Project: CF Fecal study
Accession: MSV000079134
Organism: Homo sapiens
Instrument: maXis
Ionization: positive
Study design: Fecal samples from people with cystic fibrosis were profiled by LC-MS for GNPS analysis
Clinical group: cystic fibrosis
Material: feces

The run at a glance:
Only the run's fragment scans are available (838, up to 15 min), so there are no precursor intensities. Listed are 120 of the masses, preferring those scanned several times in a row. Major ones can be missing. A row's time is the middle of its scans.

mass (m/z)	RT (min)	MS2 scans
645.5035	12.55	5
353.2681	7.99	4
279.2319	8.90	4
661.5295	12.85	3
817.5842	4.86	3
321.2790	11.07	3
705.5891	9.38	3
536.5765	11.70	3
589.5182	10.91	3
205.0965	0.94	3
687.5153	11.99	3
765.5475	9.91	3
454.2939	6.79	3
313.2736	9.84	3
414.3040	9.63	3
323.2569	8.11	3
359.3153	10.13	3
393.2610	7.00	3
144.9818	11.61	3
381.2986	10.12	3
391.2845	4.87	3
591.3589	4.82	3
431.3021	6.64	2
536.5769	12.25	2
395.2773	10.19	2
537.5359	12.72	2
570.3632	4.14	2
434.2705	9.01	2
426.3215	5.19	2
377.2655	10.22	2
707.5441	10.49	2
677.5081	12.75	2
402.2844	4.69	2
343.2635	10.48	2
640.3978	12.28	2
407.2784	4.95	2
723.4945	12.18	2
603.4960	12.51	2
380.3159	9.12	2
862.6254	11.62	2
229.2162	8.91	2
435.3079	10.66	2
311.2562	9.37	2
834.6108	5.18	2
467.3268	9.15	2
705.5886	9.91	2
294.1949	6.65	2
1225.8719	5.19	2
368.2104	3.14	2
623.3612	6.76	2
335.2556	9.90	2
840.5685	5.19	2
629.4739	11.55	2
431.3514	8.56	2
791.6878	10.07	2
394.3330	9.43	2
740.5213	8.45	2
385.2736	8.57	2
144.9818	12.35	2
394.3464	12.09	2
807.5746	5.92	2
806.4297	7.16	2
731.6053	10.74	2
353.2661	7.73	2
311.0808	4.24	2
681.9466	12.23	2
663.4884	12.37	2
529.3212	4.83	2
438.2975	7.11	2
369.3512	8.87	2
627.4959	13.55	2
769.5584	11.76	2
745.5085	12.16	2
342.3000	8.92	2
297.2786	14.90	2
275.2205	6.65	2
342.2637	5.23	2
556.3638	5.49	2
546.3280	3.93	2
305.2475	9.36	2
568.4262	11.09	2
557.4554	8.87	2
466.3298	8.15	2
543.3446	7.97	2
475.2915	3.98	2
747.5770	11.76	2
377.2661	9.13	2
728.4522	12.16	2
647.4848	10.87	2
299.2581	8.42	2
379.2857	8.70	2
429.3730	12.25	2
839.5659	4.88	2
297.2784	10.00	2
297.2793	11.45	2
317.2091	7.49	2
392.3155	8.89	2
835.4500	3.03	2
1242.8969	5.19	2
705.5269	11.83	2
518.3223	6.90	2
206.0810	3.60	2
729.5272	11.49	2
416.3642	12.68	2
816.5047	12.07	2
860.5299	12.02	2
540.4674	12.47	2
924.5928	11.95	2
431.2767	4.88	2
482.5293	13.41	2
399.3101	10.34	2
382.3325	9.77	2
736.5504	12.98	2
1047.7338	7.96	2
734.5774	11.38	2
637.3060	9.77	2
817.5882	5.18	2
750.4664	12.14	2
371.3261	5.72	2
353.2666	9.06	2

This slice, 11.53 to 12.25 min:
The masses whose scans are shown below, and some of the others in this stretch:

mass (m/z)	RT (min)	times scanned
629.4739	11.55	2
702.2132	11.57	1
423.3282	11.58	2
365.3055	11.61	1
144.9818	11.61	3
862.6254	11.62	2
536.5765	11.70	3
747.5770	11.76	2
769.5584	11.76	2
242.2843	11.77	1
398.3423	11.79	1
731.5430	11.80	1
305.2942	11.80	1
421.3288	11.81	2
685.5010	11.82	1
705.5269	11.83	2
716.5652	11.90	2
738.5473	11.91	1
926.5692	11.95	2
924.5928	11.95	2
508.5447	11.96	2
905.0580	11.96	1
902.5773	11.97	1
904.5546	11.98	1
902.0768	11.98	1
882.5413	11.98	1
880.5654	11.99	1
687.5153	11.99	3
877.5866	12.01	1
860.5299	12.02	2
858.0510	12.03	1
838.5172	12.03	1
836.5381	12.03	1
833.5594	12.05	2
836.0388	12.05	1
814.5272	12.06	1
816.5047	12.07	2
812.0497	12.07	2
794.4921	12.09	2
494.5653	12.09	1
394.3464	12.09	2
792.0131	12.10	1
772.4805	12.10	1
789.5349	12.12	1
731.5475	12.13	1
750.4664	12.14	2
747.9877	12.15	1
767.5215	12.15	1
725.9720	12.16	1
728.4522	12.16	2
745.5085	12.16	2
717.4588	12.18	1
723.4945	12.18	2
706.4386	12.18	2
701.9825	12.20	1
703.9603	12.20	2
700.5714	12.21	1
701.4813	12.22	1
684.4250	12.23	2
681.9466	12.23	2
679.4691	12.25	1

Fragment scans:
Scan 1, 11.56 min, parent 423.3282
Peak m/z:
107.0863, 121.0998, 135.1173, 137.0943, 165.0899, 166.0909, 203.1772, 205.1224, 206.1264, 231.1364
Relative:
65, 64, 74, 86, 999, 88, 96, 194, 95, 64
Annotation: Best ion formula, uncertain: C29H43O2+. Confidence 0.69. Likely class: Prenol lipids.
Fragment ions: 107.0863: C8H11+; 135.1173: C10H15+; 165.0899: C10H13O2+; 205.1224: C13H17O2+; 231.1364: C15H19O2+ (loss of C14H24)
Chance of each structure: 0.07 Vatiquinone, CC(C)=CCCC(C)=CCCC(C)=CCCC(C)(O)CCC1=C(C)C(=O)C(C)=C(C)C1=O as [M+H-H2O]+; 0.06 CC(C=CC1C(C)CCCC1(C)C)=CC=CC1(C)CCc2c(C)c(O)c(C)c(C)c2O1 as [M+H]+; 0.04 CC(C)=CCCC(C)=CCCC(C)=CC=CC1(C)CCc2c(C)c(O)c(C)c(C)c2O1 as [M+H]+ (in silico); 0.83 not listed

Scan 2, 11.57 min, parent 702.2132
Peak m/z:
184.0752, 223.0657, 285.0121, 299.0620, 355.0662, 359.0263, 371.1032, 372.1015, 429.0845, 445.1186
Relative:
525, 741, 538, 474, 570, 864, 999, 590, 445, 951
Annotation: Reads as siloxane background ion. This scan alone may not settle the call. Confidence 0.93.

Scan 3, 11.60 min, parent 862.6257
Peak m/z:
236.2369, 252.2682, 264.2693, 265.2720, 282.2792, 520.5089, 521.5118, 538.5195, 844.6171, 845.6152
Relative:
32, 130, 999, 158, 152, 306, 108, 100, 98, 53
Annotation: C46H87NO13, seen as [M+H]+: Hex2Cer 18:1;O2/16:0. Double-bond positions are not determined.
Fragment ions: 252.2682: C17H34N+; 264.2693: C18H34N+; 282.2792: C18H36NO+; 520.5089: C34H66NO2+; 538.5195: C34H68NO3+; 844.6171: C46H86NO12+ (loss of H2O)

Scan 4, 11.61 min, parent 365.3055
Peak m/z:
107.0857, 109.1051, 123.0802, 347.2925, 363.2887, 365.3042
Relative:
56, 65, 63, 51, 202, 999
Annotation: C23H41O3+; most likely C23H40O3 as [M+H]+. No structure assigned.

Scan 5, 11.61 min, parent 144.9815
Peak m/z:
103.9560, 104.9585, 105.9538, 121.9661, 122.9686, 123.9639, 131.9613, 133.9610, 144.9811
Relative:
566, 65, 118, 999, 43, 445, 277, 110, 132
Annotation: Reads as inorganic or metal-containing ion. Confidence 0.80.

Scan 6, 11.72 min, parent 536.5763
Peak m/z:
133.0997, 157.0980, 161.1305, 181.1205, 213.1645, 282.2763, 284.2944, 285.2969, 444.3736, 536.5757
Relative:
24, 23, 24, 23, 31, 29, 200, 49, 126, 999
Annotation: [M+H]+ of C36H73NO; a weak lead is N-octadecyloctadecanamide, CCCCCCCCCCCCCCCCCCNC(=O)CCCCCCCCCCCCCCCCC or something close to it.

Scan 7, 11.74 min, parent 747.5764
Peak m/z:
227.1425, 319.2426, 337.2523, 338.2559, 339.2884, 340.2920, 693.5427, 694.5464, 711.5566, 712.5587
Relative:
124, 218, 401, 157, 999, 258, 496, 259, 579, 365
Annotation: C45H79O8+; most likely C45H78O8 as [M+H]+. No structure assigned. Confidence 0.79.
Fragment ions: 227.1425: C16H19O+; 319.2426: C24H31+; 337.2523: C24H33O+; 339.2884: C21H39O3+; 693.5427: C45H73O5+ (loss of 3 H2O); 711.5566: C45H75O6+ (loss of 2 H2O); 712.5587: C45H76O6+•
Chance of each structure for C45H78O8 [M+H]+: 0.12 CCCCCCCCC=CCCCCCCCC(=O)OC(CO)COC(=O)CCC(C)C1CCC2C3C(O)CC4CC(O)CCC4(C)C3CC(O)C12C (in silico); 0.08 CCCCCCCCC=CCCCCCCCC(=O)OCC(CO)OC(=O)CCC(C)C1CCC2C3C(O)CC4CC(O)CCC4(C)C3CC(O)C12C (in silico); 0.80 not listed

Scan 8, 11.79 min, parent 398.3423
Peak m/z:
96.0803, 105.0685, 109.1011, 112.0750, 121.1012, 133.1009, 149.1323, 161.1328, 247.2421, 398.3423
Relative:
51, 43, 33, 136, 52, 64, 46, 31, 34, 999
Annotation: Best ion formula, uncertain: C27H44NO+. Confidence 0.78.
Fragment ions: 96.0803: C6H10N+; 109.1011: C8H13+; 112.0750: C6H10NO+; 121.1012: C9H13+; 133.1009: C10H13+; 149.1323: C11H17+; 161.1328: C12H17+; 247.2421: C18H31+ (loss of C9H13NO); 398.3423: precursor
Chance of each structure for C27H43NO [M+H]+: 0.05 CCC1C=C2CC(O)CCC2(C)C2CCC3(C)C(C4CCNCC4)=C(C)CC3C12; 0.05 CCC1=C(C2CCNC2)C2(C)CCC3C(C(CC)C=C4CC(O)CCC43C)C2C1; 0.05 CC1CCC2C(C)C3CCC4C5CC=C6CC(O)CCC6(C)C5CCC34CN2C1; 0.04 Solanidine, CC1CCC2C(C)C3C(CC4C5CC=C6CC(O)CCC6(C)C5CCC43C)N2C1; 0.81 not listed

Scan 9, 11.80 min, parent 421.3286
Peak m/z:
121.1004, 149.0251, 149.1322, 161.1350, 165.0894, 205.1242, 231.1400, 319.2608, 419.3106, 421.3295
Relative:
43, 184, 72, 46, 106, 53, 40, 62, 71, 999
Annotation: The ion is C24H46NaO4+. Another ion of the same compound would help confirm this.

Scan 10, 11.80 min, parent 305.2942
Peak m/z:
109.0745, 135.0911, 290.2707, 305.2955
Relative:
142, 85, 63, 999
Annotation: The ion is C20H37N2+. Confidence 0.99.
Fragment ions: 135.0911: C8H11N2+ (loss of C12H26); 290.2707: C19H34N2+•; 305.2955: precursor

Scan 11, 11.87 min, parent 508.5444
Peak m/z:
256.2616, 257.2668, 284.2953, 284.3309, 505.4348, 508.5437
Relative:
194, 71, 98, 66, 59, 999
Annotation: The ion is C34H70NO+. Confidence 0.96.
Fragment ions: 256.2616: C16H34NO+; 284.2953: C18H38NO+; 284.3309: C19H42N+; 508.5437: precursor
Chance of each structure for C34H69NO [M+H]+: 0.35 N-octadecylhexadecanamide, CCCCCCCCCCCCCCCCCCNC(=O)CCCCCCCCCCCCCCC; 0.12 N-(9-butyltetradecyl)-2-hexyl-N-methylnonanamide, CCCCCCCC(CCCCCC)C(=O)N(C)CCCCCCCCC(CCCC)CCCCC; 0.10 N-octadecan-9-ylhexadecanamide, CCCCCCCCCCCCCCCC(=O)NC(CCCCCCCC)CCCCCCCCC; 0.06 N-hexadecyloctadecan-1-imine oxide, CCCCCCCCCCCCCCCCCC=[N+]([O-])CCCCCCCCCCCCCCCC; 0.37 not listed

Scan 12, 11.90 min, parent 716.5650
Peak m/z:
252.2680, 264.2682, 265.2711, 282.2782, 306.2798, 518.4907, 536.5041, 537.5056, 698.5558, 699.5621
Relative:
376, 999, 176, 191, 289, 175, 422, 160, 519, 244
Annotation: [M+H]+ of C40H77NO9. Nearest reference: HexCer 34:1;O3; the fit is partial. Only the total of carbons and double bonds is known.
Fragment ions: 252.2680: C17H34N+; 264.2682: C18H34N+; 282.2782: C18H36NO+; 518.4907: C34H64NO2+ (loss of C6H14O7); 536.5041: C34H66NO3+ (loss of C6H12O6); 698.5558: C40H76NO8+ (loss of H2O)

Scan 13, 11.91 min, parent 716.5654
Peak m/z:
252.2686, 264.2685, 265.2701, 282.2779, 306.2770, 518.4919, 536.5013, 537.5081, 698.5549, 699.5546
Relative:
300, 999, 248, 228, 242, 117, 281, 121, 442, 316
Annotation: C40H78NO9+; most likely C40H77NO9 as [M+H]+. No structure assigned. Confidence 0.96. Likely class: Sphingolipids.
Fragment ions: 252.2686: C17H34N+; 264.2685: C18H34N+; 282.2779: C18H36NO+; 306.2770: C20H36NO+; 518.4919: C34H64NO2+ (loss of C6H14O7); 536.5013: C34H66NO3+ (loss of C6H12O6); 698.5549: C40H76NO8+ (loss of H2O)

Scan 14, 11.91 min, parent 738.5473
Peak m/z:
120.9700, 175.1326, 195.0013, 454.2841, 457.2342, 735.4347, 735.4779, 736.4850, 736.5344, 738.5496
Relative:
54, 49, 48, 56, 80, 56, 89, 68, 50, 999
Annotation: Elutes with scan 12, and the two masses fit one molecule, C40H77NO9, as [M+H]+ there and [M+Na]+ here. The ion is then C40H77NNaO9+.

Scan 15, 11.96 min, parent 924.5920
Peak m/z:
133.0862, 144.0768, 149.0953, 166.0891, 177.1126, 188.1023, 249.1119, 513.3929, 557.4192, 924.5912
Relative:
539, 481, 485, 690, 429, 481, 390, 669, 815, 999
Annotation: Small ions: 133.0862 C6H13O3+. Possible markers: 133.0862 (polyethylene glycol unit). No formula scored well. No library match.

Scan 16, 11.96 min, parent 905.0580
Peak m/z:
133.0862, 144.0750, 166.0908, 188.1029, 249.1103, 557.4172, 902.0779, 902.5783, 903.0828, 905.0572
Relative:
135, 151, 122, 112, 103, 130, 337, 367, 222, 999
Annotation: Small ions: 133.0862 C6H13O3+. Possible markers: 133.0862 (polyethylene glycol unit). No formula scored well. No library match.

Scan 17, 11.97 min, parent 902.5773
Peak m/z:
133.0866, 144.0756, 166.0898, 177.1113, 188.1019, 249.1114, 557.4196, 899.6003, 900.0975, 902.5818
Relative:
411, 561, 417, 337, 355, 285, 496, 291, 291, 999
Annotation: Small ions: 144.0756 C5H10N3O2+, 133.0866 C6H13O3+. Possible markers: 133.0866 (polyethylene glycol unit). No formula scored well. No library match.

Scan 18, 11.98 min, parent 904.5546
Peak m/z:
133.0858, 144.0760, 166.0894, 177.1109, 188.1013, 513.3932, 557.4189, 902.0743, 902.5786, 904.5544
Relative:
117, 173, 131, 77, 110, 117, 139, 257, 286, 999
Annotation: Small ions: 144.0760 C5H10N3O2+. No formula scored well. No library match.

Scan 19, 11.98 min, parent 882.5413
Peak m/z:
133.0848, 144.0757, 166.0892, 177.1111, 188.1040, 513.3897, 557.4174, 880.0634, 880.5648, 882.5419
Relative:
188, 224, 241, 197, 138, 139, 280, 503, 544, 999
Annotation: Small ions: 144.0757 C5H10N3O2+. No formula scored well. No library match.

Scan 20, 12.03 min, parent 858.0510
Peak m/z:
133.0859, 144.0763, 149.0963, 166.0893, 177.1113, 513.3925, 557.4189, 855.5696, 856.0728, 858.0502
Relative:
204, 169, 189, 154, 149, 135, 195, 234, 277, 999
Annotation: Small ions: 149.0963 C10H13O+. No formula scored well. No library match.

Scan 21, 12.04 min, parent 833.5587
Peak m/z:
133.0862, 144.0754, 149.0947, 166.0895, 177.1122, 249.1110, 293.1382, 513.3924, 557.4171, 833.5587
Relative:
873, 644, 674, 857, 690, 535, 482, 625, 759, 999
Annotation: Small ions: 144.0754 C5H10N3O2+, 133.0862 C6H13O3+. Possible markers: 133.0862 (polyethylene glycol unit). No formula scored well. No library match.

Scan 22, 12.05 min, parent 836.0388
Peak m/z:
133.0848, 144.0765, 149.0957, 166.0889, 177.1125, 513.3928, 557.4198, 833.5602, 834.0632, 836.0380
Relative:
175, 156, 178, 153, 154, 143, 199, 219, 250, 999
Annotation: No formula scored well. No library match.

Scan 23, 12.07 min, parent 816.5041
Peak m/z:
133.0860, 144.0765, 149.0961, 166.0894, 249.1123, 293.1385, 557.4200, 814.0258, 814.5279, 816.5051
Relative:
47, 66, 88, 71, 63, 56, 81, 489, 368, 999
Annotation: Small ions: 149.0961 C10H13O+, 133.0860 C6H13O3+. No formula scored well. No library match.

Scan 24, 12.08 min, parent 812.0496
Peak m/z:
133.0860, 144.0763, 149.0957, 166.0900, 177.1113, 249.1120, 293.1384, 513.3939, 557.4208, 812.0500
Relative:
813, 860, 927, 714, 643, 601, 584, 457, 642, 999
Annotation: Small ions: 133.0860 C6H13O3+. Possible markers: 133.0860 (polyethylene glycol unit). No formula scored well. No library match.

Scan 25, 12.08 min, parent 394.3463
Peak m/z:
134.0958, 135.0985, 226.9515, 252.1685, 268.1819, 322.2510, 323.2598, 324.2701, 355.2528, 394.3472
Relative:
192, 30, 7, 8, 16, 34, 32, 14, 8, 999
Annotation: [M+H]+ of C28H43N; best candidate, uncertain: DODPA, CC(C)(C)CC(C)(C)c1ccc(Nc2ccc(C(C)(C)CC(C)(C)C)cc2)cc1. Confidence 0.70.
Fragment ions: 134.0958: C9H12N+; 322.2510: C23H32N+ (loss of C5H12); 323.2598: C23H33N+•; 394.3472: precursor
Chance of each structure for C28H43N [M+H]+: 0.70 DODPA, CC(C)(C)CC(C)(C)c1ccc(Nc2ccc(C(C)(C)CC(C)(C)C)cc2)cc1; 0.12 CCCCCC(C)(C)c1ccc(Nc2ccc(C(C)(C)CCCCC)cc2)cc1; 0.04 CCC(C)(C)C(C)(C)c1ccc(Nc2ccc(C(C)(C)C(C)(C)CC)cc2)cc1; 0.14 not listed

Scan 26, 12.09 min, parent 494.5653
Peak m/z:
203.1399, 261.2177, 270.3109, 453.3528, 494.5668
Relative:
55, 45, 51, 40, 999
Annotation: Best ion formula, uncertain: C34H72N+.

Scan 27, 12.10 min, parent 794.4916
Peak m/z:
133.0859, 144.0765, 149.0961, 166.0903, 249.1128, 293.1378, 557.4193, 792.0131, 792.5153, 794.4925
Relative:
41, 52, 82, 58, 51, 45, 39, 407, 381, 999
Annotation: Small ions: 149.0961 C10H13O+, 133.0859 C6H13O3+. No formula scored well. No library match.

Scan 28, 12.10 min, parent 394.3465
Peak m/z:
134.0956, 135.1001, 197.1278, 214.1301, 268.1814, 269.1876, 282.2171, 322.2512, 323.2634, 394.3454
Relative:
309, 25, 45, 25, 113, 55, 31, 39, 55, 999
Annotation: Likely DODPA, CC(C)(C)CC(C)(C)c1ccc(Nc2ccc(C(C)(C)CC(C)(C)C)cc2)cc1 (C28H43N, [M+H]+). Confidence 0.75. Likely class: Benzene and substituted derivatives.
Fragment ions: 134.0956: C9H12N+; 322.2512: C23H32N+ (piece *C(C)(C)c1ccc(Nc2ccc(C(C)(C)CC(C)(C)C)cc2)cc1); 394.3454: precursor
Chance of each structure for C28H43N [M+H]+: 0.75 DODPA, CC(C)(C)CC(C)(C)c1ccc(Nc2ccc(C(C)(C)CC(C)(C)C)cc2)cc1; 0.07 CCC(C)CC(C)(C)c1ccc(Nc2ccc(C(C)(C)CC(C)(C)C)cc2)cc1; 0.18 not listed

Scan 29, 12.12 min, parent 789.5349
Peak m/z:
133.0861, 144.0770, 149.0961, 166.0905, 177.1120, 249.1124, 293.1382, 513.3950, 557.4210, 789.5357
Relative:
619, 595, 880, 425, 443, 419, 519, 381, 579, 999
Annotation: Small ions: 149.0961 C10H13O+, 133.0861 C6H13O3+. Possible markers: 133.0861 (polyethylene glycol unit). No formula scored well. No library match.

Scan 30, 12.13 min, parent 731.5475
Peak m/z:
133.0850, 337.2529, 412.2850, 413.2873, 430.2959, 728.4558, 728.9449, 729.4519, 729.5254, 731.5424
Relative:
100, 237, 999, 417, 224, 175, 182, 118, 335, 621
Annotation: No formula scored well. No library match.

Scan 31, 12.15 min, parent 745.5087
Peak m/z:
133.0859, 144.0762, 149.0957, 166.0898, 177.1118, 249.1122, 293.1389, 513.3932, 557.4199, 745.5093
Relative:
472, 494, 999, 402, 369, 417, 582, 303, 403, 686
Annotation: Small ions: 144.0762 C5H10N3O2+, 133.0859 C6H13O3+. Possible markers: 133.0859 (polyethylene glycol unit). No formula scored well. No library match.

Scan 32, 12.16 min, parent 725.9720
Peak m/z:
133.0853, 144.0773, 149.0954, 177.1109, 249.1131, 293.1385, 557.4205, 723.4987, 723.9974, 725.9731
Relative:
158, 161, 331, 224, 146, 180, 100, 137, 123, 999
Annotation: No formula scored well. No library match.

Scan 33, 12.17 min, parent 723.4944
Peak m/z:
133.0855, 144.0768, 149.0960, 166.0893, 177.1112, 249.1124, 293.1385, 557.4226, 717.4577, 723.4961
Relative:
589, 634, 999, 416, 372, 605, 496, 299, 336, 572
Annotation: Tentative formulas, best first: C41H72O8P+ 0.21. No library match.

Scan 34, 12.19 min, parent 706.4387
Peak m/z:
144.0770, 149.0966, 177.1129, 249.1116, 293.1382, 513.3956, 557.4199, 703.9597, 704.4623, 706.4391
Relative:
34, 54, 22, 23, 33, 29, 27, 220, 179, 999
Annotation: Small ions: 149.0966 C10H13O+. No formula scored well. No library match.

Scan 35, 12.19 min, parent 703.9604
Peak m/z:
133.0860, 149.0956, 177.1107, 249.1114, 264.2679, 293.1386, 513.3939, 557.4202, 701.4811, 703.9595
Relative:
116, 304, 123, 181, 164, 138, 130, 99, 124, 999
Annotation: Small ions: 133.0860 C6H13O3+. Possible markers: 133.0860 (polyethylene glycol unit). No formula scored well. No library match.

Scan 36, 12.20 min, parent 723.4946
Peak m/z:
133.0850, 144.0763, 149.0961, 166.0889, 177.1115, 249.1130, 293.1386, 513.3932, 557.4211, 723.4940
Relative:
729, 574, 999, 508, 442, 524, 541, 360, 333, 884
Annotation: Small ions: 149.0961 C10H13O+. No formula scored well. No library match.

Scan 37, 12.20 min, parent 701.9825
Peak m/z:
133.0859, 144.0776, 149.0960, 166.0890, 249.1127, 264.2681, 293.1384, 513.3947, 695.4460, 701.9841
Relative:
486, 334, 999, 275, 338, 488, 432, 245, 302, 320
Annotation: Small ions: 133.0859 C6H13O3+. Possible markers: 133.0859 (polyethylene glycol unit). No formula scored well. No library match.

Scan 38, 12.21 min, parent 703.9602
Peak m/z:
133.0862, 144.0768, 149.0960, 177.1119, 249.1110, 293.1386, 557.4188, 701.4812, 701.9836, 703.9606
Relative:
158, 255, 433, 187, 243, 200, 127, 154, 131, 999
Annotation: Best formula C18H21BrFN3O18 as [M+K]+; not identified further.
Fragment ions: 133.0862: C6H13O3+; 144.0768: C5H10N3O2+; 177.1119: C8H17O4+; 249.1110: C14H17O4+; 703.9606: precursor

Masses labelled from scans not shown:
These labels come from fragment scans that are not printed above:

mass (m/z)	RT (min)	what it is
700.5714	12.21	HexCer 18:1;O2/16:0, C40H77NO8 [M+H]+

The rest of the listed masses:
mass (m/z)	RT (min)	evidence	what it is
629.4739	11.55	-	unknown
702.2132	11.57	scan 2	probably a siloxane background ion
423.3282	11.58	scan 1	tentatively C29H43O2+
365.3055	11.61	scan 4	probably C23H40O3 [M+H]+
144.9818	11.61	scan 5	probably an inorganic or metal-containing ion
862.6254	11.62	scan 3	putatively Hex2Cer 18:1;O2/16:0, C46H87NO13 [M+H]+
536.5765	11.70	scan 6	tentatively N-octadecyloctadecanamide or an isomer, C36H73NO [M+H]+, usually a lab contaminant
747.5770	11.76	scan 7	probably C45H78O8 [M+H]+
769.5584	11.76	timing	probably [M+Na]+ of the molecule that gives 747.5770 (C45H78O8)
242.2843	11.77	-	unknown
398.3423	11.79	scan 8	tentatively C27H44NO+
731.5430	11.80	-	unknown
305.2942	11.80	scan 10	C20H37N2+
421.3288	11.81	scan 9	probably C24H46NaO4+
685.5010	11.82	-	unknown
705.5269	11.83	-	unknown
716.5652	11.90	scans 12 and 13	tentatively HexCer 34:1;O3 or an isomer, C40H77NO9 [M+H]+
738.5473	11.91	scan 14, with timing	probably [M+Na]+ of the molecule that gives 716.5652 (tentatively HexCer 34:1;O3 or an isomer)
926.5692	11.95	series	probably an ethoxylated polymer, one of a series with steps of C2H4O
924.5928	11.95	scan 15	unknown
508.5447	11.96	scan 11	C34H70NO+
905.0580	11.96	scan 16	unknown
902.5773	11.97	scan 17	unknown
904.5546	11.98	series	probably an ethoxylated polymer, one of a series with steps of C2H4O
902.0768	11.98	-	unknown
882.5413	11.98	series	probably an ethoxylated polymer, one of a series with steps of C2H4O
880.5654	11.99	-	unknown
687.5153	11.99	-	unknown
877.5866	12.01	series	probably an ethoxylated polymer, one of a series with steps of C2H4O
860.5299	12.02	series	probably an ethoxylated polymer, one of a series with steps of C2H4O
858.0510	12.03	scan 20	unknown
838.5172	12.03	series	probably an ethoxylated polymer, one of a series with steps of C2H4O
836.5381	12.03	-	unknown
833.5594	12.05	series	probably an ethoxylated polymer, one of a series with steps of C2H4O
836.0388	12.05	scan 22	unknown
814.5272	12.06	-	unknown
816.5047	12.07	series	probably an ethoxylated polymer, one of a series with steps of C2H4O
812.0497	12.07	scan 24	unknown
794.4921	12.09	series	probably an ethoxylated polymer, one of a series with steps of C2H4O
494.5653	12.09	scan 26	tentatively C34H72N+
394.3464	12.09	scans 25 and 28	likely DODPA, C28H43N [M+H]+, usually a lab contaminant
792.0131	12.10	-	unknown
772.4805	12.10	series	probably an ethoxylated polymer, one of a series with steps of C2H4O
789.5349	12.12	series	probably an ethoxylated polymer, one of a series with steps of C2H4O
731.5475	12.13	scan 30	unknown
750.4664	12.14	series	probably an ethoxylated polymer, one of a series with steps of C2H4O
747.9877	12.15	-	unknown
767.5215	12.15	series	probably an ethoxylated polymer, one of a series with steps of C2H4O
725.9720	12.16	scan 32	unknown
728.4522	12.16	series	probably an ethoxylated polymer, one of a series with steps of C2H4O
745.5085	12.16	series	probably an ethoxylated polymer, one of a series with steps of C2H4O
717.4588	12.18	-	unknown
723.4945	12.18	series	probably an ethoxylated polymer, one of a series with steps of C2H4O
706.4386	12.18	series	probably an ethoxylated polymer, one of a series with steps of C2H4O
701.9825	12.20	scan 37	unknown
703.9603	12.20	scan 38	probably C18H21BrFN3O18 [M+K]+
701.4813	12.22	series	probably an ethoxylated polymer, one of a series with steps of C2H4O
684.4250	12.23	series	probably an ethoxylated polymer, one of a series with steps of C2H4O
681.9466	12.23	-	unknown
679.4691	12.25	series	probably an ethoxylated polymer, one of a series with steps of C2H4O

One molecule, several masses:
- At 11.76 min, 2 masses probably come from one molecule, C45H78O8: 747.5770 [M+H]+ and 769.5584 [M+Na]+.
- At 11.90 min, 2 masses probably come from one molecule, tentatively HexCer 34:1;O3 or an isomer (C40H77NO9): 716.5652 [M+H]+ and 738.5473 [M+Na]+.